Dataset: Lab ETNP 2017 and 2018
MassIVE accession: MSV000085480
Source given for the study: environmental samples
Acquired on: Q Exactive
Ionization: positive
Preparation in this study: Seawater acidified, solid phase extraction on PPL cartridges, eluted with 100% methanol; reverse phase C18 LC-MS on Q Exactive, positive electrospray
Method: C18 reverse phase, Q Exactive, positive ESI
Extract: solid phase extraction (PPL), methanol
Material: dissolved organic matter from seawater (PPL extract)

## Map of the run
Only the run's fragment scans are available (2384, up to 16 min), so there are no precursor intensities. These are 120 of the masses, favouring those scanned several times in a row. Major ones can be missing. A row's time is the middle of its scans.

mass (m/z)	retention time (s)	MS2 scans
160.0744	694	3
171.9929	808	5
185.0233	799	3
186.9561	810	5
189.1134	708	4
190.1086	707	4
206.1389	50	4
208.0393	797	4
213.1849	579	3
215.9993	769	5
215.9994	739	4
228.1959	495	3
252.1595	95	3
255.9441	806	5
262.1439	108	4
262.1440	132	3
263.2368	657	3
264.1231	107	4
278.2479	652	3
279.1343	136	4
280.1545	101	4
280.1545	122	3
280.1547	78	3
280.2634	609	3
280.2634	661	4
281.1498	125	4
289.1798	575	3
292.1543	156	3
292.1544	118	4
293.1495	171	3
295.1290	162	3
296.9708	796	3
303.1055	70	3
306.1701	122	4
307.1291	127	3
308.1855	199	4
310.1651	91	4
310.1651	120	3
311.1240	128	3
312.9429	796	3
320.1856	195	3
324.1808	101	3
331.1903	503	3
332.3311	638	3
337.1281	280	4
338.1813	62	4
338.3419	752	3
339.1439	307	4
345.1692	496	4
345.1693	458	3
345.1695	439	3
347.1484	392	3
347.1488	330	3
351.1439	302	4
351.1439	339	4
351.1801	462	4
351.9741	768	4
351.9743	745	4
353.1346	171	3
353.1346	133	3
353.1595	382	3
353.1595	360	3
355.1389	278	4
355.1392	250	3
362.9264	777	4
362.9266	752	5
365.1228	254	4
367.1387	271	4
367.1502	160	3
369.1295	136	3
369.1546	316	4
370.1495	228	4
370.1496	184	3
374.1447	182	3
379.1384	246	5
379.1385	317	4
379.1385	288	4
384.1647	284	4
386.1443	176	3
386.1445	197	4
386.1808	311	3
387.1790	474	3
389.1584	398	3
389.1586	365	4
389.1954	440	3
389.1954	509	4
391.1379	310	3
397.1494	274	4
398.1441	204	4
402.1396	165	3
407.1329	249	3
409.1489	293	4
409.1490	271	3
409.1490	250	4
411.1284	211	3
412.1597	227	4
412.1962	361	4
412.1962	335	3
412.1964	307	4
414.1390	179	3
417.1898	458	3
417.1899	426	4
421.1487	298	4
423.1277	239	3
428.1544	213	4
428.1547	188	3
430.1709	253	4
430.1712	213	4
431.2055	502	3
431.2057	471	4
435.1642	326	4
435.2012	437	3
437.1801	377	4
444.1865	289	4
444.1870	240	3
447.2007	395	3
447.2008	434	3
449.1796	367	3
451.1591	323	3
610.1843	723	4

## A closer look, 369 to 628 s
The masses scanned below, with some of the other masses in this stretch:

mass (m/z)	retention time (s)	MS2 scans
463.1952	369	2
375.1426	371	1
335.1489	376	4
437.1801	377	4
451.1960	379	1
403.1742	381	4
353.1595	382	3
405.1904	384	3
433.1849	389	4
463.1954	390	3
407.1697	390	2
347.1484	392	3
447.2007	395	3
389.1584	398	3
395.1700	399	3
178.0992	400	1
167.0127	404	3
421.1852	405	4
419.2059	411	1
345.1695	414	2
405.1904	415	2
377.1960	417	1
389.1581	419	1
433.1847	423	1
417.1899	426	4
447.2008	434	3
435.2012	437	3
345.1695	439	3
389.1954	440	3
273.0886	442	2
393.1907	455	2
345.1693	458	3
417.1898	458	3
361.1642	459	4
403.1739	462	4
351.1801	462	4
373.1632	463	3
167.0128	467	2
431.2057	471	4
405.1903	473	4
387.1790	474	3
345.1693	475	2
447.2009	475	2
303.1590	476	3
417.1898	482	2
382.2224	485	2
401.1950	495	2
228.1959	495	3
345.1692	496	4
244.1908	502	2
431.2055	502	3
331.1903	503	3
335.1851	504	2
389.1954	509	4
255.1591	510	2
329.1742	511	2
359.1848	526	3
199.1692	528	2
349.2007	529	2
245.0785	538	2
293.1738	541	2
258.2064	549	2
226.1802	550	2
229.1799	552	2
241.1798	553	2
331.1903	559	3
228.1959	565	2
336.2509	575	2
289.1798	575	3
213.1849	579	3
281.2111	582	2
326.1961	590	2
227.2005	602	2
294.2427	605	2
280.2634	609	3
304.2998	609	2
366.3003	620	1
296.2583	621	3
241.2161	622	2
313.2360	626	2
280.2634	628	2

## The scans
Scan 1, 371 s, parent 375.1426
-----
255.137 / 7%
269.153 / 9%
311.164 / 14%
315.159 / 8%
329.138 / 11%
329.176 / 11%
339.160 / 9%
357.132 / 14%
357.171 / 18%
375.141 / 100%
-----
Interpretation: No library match. No formula scored well. Mass differences fit H2O to 357.132, CH2O2 to 329.138.

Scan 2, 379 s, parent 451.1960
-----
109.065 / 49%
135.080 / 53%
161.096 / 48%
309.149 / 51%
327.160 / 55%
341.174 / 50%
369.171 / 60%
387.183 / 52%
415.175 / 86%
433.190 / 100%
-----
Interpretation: Best ion formula, uncertain: C23H31O9+. Confidence 0.84.
Annotated peaks:
109.065 C7H9O+
135.080 C9H11O+
161.096 C11H13O+
309.149 C20H21O3+
327.160 C20H23O4+
341.174 C21H25O4+
369.171 C22H25O5+
415.175 C23H27O7+ (loss of 2 H2O)

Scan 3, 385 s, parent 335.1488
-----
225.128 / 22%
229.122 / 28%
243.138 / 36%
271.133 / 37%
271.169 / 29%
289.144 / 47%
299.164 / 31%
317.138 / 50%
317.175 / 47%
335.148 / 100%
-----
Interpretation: C18H23O6+; most likely C18H22O6 as [M+H]+. No structure assigned. Confidence 0.74.
Annotated peaks:
225.128 C16H17O+
229.122 C15H17O2+
243.138 C16H19O2+ (loss of C2H4O4)
271.133 C17H19O3+ (loss of CH2O2 + H2O)
289.144 C17H21O4+ (loss of CH2O2)
317.138 C18H21O5+ (loss of H2O)
335.148 C18H23O6+ precursor

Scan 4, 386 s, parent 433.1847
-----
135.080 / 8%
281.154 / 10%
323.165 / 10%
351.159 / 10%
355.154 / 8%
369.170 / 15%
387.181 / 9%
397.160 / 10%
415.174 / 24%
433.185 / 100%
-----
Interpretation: C23H29O8+; most likely C23H28O8 as [M+H]+. No structure assigned. A better scan would help confirm this. Confidence 0.83.
Annotated peaks:
135.080 C9H11O+
281.154 C19H21O2+
323.165 C21H23O3+
351.159 C22H23O4+
355.154 C21H23O5+ (loss of C2H6O3)
369.170 C22H25O5+ (loss of CH2O2 + H2O)
387.181 C22H27O6+ (loss of CH2O2)
415.174 C23H27O7+ (loss of H2O)
433.185 C23H29O8+ precursor

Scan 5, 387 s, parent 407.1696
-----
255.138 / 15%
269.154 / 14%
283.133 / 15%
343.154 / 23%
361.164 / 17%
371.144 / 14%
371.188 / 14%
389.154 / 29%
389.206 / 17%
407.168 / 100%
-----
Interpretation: C21H27O8+; most likely C21H26O8 as [M+H]+. No structure assigned. Confidence 0.84.
Annotated peaks:
255.138 C17H19O2+
269.154 C18H21O2+
283.133 C18H19O3+
343.154 C20H23O5+ (loss of CH2O2 + H2O)
361.164 C20H25O6+ (loss of CH2O2)
407.168 C21H27O8+ precursor

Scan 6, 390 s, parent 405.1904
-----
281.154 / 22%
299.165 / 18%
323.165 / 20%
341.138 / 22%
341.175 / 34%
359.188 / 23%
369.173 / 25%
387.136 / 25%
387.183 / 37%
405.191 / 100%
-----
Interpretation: C22H29O7+; most likely C22H28O7 as [M+H]+. No structure assigned. Confidence 0.83.
Annotated peaks:
281.154 C19H21O2+
299.165 C19H23O3+
323.165 C21H23O3+
341.138 C20H21O5+
341.175 C21H25O4+ (loss of CH2O2 + H2O)
405.191 C22H29O7+ precursor

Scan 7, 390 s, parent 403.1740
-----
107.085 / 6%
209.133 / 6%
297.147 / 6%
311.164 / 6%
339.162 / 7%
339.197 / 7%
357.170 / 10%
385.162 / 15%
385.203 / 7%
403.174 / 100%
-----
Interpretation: Best ion formula, uncertain: C22H27O7+. A better scan would help confirm this. Confidence 0.90.
Annotated peaks:
107.085 C8H11+
209.133 C16H17+
311.164 C20H23O3+ (loss of C2H4O4)
357.170 C21H25O5+ (loss of CH2O2)
403.174 C22H27O7+ precursor

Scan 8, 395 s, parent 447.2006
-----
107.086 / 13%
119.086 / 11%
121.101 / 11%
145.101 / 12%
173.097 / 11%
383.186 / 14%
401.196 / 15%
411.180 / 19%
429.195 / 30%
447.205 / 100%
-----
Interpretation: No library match. No formula scored well. Mass differences fit 2 H2O to 411.180, CH2O2 to 401.196. Fragments with one fitting formula: 145.101 C11H13+, 121.101 C9H13+, 119.086 C9H11+, 107.086 C8H11+.

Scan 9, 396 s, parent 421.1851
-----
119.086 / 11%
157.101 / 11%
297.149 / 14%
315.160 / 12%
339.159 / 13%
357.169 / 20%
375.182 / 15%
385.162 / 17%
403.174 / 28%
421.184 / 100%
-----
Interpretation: C22H29O8+; most likely C22H28O8 as [M+H]+. No structure assigned. Confidence 0.86.
Candidates for C22H28O8 [M+H]+, with the chance of each:
10% CC1CC12C(=O)C1=C(C(=O)C2O)C2(C)CCCC(C)(CC(=O)O)C2C(O)C1OC=O
90% other
Annotated peaks:
119.086 C9H11+
157.101 C12H13+
297.149 C19H21O3+
315.160 C19H23O4+
339.159 C21H23O4+
357.169 C21H25O5+ (loss of CH2O2 + H2O)
421.184 C22H29O8+ precursor

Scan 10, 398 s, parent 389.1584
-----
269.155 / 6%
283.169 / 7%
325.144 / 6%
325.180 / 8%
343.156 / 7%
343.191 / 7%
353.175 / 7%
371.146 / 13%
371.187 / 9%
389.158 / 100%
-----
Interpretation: Best ion formula, uncertain: C21H25O7+. A better scan would help confirm this. Confidence 0.81.
Annotated peaks:
269.155 C18H21O2+
283.169 C19H23O2+
325.144 C20H21O4+ (loss of CH2O2 + H2O)
389.158 C21H25O7+ precursor

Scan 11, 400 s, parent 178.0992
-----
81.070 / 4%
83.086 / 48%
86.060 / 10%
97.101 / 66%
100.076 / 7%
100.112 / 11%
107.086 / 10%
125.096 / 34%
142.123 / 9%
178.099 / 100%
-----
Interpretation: Tentatively 8-chlorooctanamide, NC(=O)CCCCCCCCl (C8H16ClNO, [M+H]+). Confidence 0.64. Likely class: Fatty Acyls.
Candidates for C8H16ClNO [M+H]+, with the chance of each:
64% 8-chlorooctanamide, NC(=O)CCCCCCCCl
36% other
Annotated peaks:
81.070 C6H9+
83.086 C6H11+ (loss of C2H6ClNO)
86.060 C4H8NO+ (loss of C4H9Cl)
97.101 C7H13+ (loss of CH4ClNO)
100.076 C5H10NO+ (loss of C3H7Cl)
100.112 C6H14N+ (loss of C2H3ClO)
142.123 C8H16NO+ (loss of HCl)
178.099 C8H17ClNO+ precursor

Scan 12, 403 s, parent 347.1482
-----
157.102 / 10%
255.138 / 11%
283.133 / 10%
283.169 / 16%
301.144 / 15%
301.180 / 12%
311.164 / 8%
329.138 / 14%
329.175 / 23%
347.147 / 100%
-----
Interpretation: C19H23O6+; most likely C19H22O6 as [M+H]+. No structure assigned. Confidence 0.92.
Annotated peaks:
157.102 C12H13+
255.138 C17H19O2+ (loss of C2H4O4)
283.133 C18H19O3+ (loss of CH2O2 + H2O)
301.144 C18H21O4+ (loss of CH2O2)
329.138 C19H21O5+ (loss of H2O)
347.147 C19H23O6+ precursor

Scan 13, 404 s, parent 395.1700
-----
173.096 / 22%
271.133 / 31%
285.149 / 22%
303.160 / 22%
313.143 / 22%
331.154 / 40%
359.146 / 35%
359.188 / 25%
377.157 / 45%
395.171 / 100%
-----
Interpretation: C20H27O8+; most likely C20H26O8 as [M+H]+. No structure assigned. Confidence 0.91.
Annotated peaks:
173.096 C12H13O+
271.133 C17H19O3+
285.149 C18H21O3+
303.160 C18H23O4+ (loss of C2H4O4)
313.143 C19H21O4+
331.154 C19H23O5+ (loss of CH2O2 + H2O)
395.171 C20H27O8+ precursor

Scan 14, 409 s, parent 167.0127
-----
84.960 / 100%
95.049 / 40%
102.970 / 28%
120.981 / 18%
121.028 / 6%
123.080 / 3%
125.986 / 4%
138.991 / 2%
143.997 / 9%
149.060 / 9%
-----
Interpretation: Reads as inorganic or metal-containing ion. Confidence 0.80.

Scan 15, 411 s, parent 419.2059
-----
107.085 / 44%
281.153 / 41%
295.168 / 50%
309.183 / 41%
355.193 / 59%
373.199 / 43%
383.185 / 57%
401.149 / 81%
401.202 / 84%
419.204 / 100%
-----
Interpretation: Best ion formula, uncertain: C23H31O7+.

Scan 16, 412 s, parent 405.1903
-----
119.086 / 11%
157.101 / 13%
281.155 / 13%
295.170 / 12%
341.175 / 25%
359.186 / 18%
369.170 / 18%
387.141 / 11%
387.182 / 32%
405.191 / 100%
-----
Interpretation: C22H29O7+; most likely C22H28O7 as [M+H]+. No structure assigned. Confidence 0.83.
Annotated peaks:
119.086 C9H11+
157.101 C12H13+
281.155 C19H21O2+
295.170 C20H23O2+
341.175 C21H25O4+ (loss of CH2O2 + H2O)
359.186 C21H27O5+ (loss of CH2O2)
369.170 C22H25O5+ (loss of 2 H2O)
405.191 C22H29O7+ precursor

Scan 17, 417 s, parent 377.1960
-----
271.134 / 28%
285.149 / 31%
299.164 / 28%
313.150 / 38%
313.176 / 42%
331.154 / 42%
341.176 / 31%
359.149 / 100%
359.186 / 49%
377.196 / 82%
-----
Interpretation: C21H29O6+; most likely C21H28O6 as [M+H]+. No structure assigned. Confidence 0.89.
Annotated peaks:
285.149 C18H21O3+ (loss of C3H8O3)
299.164 C19H23O3+ (loss of C2H6O3)
331.154 C19H23O5+ (loss of C2H6O)
341.176 C21H25O4+ (loss of 2 H2O)
359.186 C21H27O5+ (loss of H2O)
377.196 C21H29O6+ precursor

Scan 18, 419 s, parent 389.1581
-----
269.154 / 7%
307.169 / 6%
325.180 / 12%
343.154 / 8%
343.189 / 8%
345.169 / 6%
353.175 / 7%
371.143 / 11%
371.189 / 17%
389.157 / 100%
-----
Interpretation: Best ion formula, uncertain: C19H26NaO7+. Confidence 0.74.
Annotated peaks:
269.154 C18H21O2+
389.157 C19H26NaO7+ precursor

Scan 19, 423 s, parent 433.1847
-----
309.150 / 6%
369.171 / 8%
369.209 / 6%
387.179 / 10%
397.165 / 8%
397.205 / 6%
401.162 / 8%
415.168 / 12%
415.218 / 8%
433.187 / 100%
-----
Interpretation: Best ion formula, uncertain: C23H29O8+. A better scan would help confirm this.

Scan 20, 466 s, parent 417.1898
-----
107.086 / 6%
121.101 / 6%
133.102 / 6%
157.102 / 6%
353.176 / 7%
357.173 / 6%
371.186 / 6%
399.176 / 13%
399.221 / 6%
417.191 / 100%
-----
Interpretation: Best ion formula, uncertain: C23H29O7+. Confidence 0.65.
Annotated peaks:
107.086 C8H11+
121.101 C9H13+
133.102 C10H13+
157.102 C12H13+
371.186 C22H27O5+ (loss of CH2O2)
417.191 C23H29O7+ precursor

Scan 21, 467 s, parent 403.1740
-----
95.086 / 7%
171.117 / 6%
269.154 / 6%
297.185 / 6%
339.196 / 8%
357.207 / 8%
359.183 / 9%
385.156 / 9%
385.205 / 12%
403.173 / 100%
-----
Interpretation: Best ion formula, uncertain: C22H27O7+. A better scan would help confirm this. Confidence 0.81.
Annotated peaks:
95.086 C7H11+
171.117 C13H15+
269.154 C18H21O2+
297.185 C20H25O2+
403.173 C22H27O7+ precursor

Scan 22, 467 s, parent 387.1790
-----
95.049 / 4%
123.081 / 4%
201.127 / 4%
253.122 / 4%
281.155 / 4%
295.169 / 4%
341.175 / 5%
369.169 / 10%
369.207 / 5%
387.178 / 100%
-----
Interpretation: Best ion formula, uncertain: C22H27O6+. A better scan would help confirm this. Confidence 0.88.
Annotated peaks:
95.049 C6H7O+
123.081 C8H11O+
201.127 C14H17O+
253.122 C17H17O2+
295.169 C20H23O2+ (loss of C2H4O4)
341.175 C21H25O4+ (loss of CH2O2)
387.178 C22H27O6+ precursor

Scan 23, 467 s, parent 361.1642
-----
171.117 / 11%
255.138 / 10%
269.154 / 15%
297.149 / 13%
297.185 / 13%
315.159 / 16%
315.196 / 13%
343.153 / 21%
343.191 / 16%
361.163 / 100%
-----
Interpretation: C20H25O6+; most likely C20H24O6 as [M+H]+. No structure assigned. Confidence 0.86.
Annotated peaks:
171.117 C13H15+
255.138 C17H19O2+
269.154 C18H21O2+ (loss of C2H4O4)
297.149 C19H21O3+ (loss of CH2O2 + H2O)
315.159 C19H23O4+ (loss of CH2O2)
343.153 C20H23O5+ (loss of H2O)
361.163 C20H25O6+ precursor

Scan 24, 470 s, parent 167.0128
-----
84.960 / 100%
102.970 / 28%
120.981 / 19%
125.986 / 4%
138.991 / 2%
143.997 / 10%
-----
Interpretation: Reads as inorganic or metal-containing ion. Confidence 0.80.

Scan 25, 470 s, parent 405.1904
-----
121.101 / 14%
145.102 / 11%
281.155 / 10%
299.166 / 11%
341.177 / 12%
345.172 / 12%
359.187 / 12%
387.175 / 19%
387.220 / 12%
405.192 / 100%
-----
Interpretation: Composition C22H29O7+; not identified further. Confidence 0.96.
Annotated peaks:
121.101 C9H13+
145.102 C11H13+
281.155 C19H21O2+
405.192 C22H29O7+ precursor

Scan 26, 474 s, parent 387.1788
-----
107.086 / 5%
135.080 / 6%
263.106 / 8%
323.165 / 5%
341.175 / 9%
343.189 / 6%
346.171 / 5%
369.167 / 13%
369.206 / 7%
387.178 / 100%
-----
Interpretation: Composition C22H27O6+; not identified further. A better scan would help confirm this. Confidence 0.92.
Annotated peaks:
107.086 C8H11+
135.080 C9H11O+
323.165 C21H23O3+ (loss of CH2O2 + H2O)
341.175 C21H25O4+ (loss of CH2O2)
387.178 C22H27O6+ precursor

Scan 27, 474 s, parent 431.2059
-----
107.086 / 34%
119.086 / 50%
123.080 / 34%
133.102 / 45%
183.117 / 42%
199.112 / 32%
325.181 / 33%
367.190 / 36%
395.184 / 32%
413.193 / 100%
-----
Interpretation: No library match. No formula scored well. Mass differences fit CH2O2 + H2O to 367.190. Fragments with one fitting formula: 133.102 C10H13+, 123.080 C8H11O+, 119.086 C9H11+, 107.086 C8H11+.

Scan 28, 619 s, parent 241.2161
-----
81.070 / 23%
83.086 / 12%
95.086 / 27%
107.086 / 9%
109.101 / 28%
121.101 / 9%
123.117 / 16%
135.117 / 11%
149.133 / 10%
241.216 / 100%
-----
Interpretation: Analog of FA 20:2; mass difference -68.0626, -C5H8. Likely C15H28O2, observed as [M+H]+. The link is tentative.
Annotated peaks:
81.070 C6H9+
83.086 C6H11+
95.086 C7H11+
107.086 C8H11+
109.101 C8H13+
121.101 C9H13+
123.117 C9H15+
241.216 C15H29O2+ precursor

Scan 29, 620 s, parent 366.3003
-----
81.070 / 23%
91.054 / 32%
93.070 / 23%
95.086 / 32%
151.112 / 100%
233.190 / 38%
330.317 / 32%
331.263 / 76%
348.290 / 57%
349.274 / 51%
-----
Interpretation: Composition C22H40NO3+; not identified further. Confidence 0.99.
Annotated peaks:
81.070 C6H9+
91.054 C7H7+
93.070 C7H9+
95.086 C7H11+
151.112 C10H15O+
233.190 C16H25O+
331.263 C22H35O2+ (loss of H2O + NH3)
348.290 C22H38NO2+ (loss of H2O)
349.274 C22H37O3+ (loss of NH3)

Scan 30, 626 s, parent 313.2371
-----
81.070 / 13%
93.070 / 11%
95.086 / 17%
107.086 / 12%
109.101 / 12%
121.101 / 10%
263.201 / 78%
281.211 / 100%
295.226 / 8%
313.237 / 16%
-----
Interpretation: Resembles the [M+H]+ spectrum of FA 15:1 methyl ester (m/z 255.2319); the precursor differs by +C2H2O2. Formula C18H32O4, [M+H]+. The formula is firmer than the structure.
Annotated peaks:
81.070 C6H9+
93.070 C7H9+
95.086 C7H11+
107.086 C8H11+
109.101 C8H13+
121.101 C9H13+
263.201 C17H27O2+
281.211 C17H29O3+ (loss of CH4O)
313.237 C18H33O4+ precursor

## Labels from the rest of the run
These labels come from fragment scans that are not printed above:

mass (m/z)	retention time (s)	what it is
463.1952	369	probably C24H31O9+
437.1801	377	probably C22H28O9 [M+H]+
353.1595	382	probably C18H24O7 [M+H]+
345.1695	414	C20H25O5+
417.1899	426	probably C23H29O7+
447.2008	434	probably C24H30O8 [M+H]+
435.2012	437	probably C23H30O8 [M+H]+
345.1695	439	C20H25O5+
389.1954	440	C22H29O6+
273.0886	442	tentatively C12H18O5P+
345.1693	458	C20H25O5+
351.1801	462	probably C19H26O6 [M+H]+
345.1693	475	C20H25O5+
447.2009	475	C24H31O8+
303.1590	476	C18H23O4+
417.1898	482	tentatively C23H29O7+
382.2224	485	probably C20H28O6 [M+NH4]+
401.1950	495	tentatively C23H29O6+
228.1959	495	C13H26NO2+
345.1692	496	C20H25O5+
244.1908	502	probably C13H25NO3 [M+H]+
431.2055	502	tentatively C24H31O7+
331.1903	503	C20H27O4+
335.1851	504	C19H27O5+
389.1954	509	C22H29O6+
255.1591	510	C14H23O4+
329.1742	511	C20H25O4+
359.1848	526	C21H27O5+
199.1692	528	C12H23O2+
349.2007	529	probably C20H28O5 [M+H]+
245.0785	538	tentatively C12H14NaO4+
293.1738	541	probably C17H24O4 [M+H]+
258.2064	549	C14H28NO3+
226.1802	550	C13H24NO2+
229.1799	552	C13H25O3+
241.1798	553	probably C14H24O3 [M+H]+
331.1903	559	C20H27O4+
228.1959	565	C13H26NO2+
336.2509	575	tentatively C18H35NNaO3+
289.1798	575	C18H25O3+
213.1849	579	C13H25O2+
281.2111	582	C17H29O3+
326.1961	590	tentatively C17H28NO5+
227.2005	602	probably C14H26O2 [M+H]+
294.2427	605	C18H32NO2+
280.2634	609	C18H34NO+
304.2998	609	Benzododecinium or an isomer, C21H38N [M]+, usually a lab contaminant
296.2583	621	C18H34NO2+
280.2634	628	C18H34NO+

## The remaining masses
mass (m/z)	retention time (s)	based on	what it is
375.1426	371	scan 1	unlabelled
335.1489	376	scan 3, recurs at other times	probably C18H22O6 [M+H]+ (perhaps background, or a peak's tail)
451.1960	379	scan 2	tentatively C23H31O9+
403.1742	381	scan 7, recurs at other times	tentatively C22H27O7+ (perhaps background, or a peak's tail)
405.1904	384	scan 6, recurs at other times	probably C22H28O7 [M+H]+ (perhaps background, or a peak's tail)
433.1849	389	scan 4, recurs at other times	probably C23H28O8 [M+H]+ (perhaps background, or a peak's tail)
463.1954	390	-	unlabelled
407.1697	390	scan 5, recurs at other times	probably C21H26O8 [M+H]+ (perhaps background, or a peak's tail)
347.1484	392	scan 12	probably C19H22O6 [M+H]+
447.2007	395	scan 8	unlabelled
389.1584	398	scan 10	tentatively C21H25O7+
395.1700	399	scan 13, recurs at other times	probably C20H26O8 [M+H]+ (perhaps background, or a peak's tail)
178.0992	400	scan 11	tentatively 8-chlorooctanamide, C8H16ClNO [M+H]+
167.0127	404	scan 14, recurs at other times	probably an inorganic or metal-containing ion (perhaps background, or a peak's tail)
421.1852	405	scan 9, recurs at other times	probably C22H28O8 [M+H]+ (perhaps background, or a peak's tail)
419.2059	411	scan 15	tentatively C23H31O7+
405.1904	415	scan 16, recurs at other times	probably C22H28O7 [M+H]+ (perhaps background, or a peak's tail)
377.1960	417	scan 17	probably C21H28O6 [M+H]+
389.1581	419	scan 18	tentatively C19H26NaO7+
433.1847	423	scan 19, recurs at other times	tentatively C23H29O8+ (perhaps background, or a peak's tail)
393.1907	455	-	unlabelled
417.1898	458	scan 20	tentatively C23H29O7+
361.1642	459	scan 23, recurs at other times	probably C20H24O6 [M+H]+ (perhaps background, or a peak's tail)
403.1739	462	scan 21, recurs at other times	tentatively C22H27O7+ (perhaps background, or a peak's tail)
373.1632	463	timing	probably [M+Na]+ of the molecule that gives 351.1801 (C19H26O6)
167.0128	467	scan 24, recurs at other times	probably an inorganic or metal-containing ion (perhaps background, or a peak's tail)
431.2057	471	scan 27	unlabelled
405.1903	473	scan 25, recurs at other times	C22H29O7+ (perhaps background, or a peak's tail)
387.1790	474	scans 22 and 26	tentatively C22H27O6+
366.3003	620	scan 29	C22H40NO3+
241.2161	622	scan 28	probably C15H28O2 [M+H]+
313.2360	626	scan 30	probably C18H32O4 [M+H]+

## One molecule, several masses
- At 462 s, 2 masses probably come from one molecule, C19H26O6: 351.1801 [M+H]+ and 373.1632 [M+Na]+.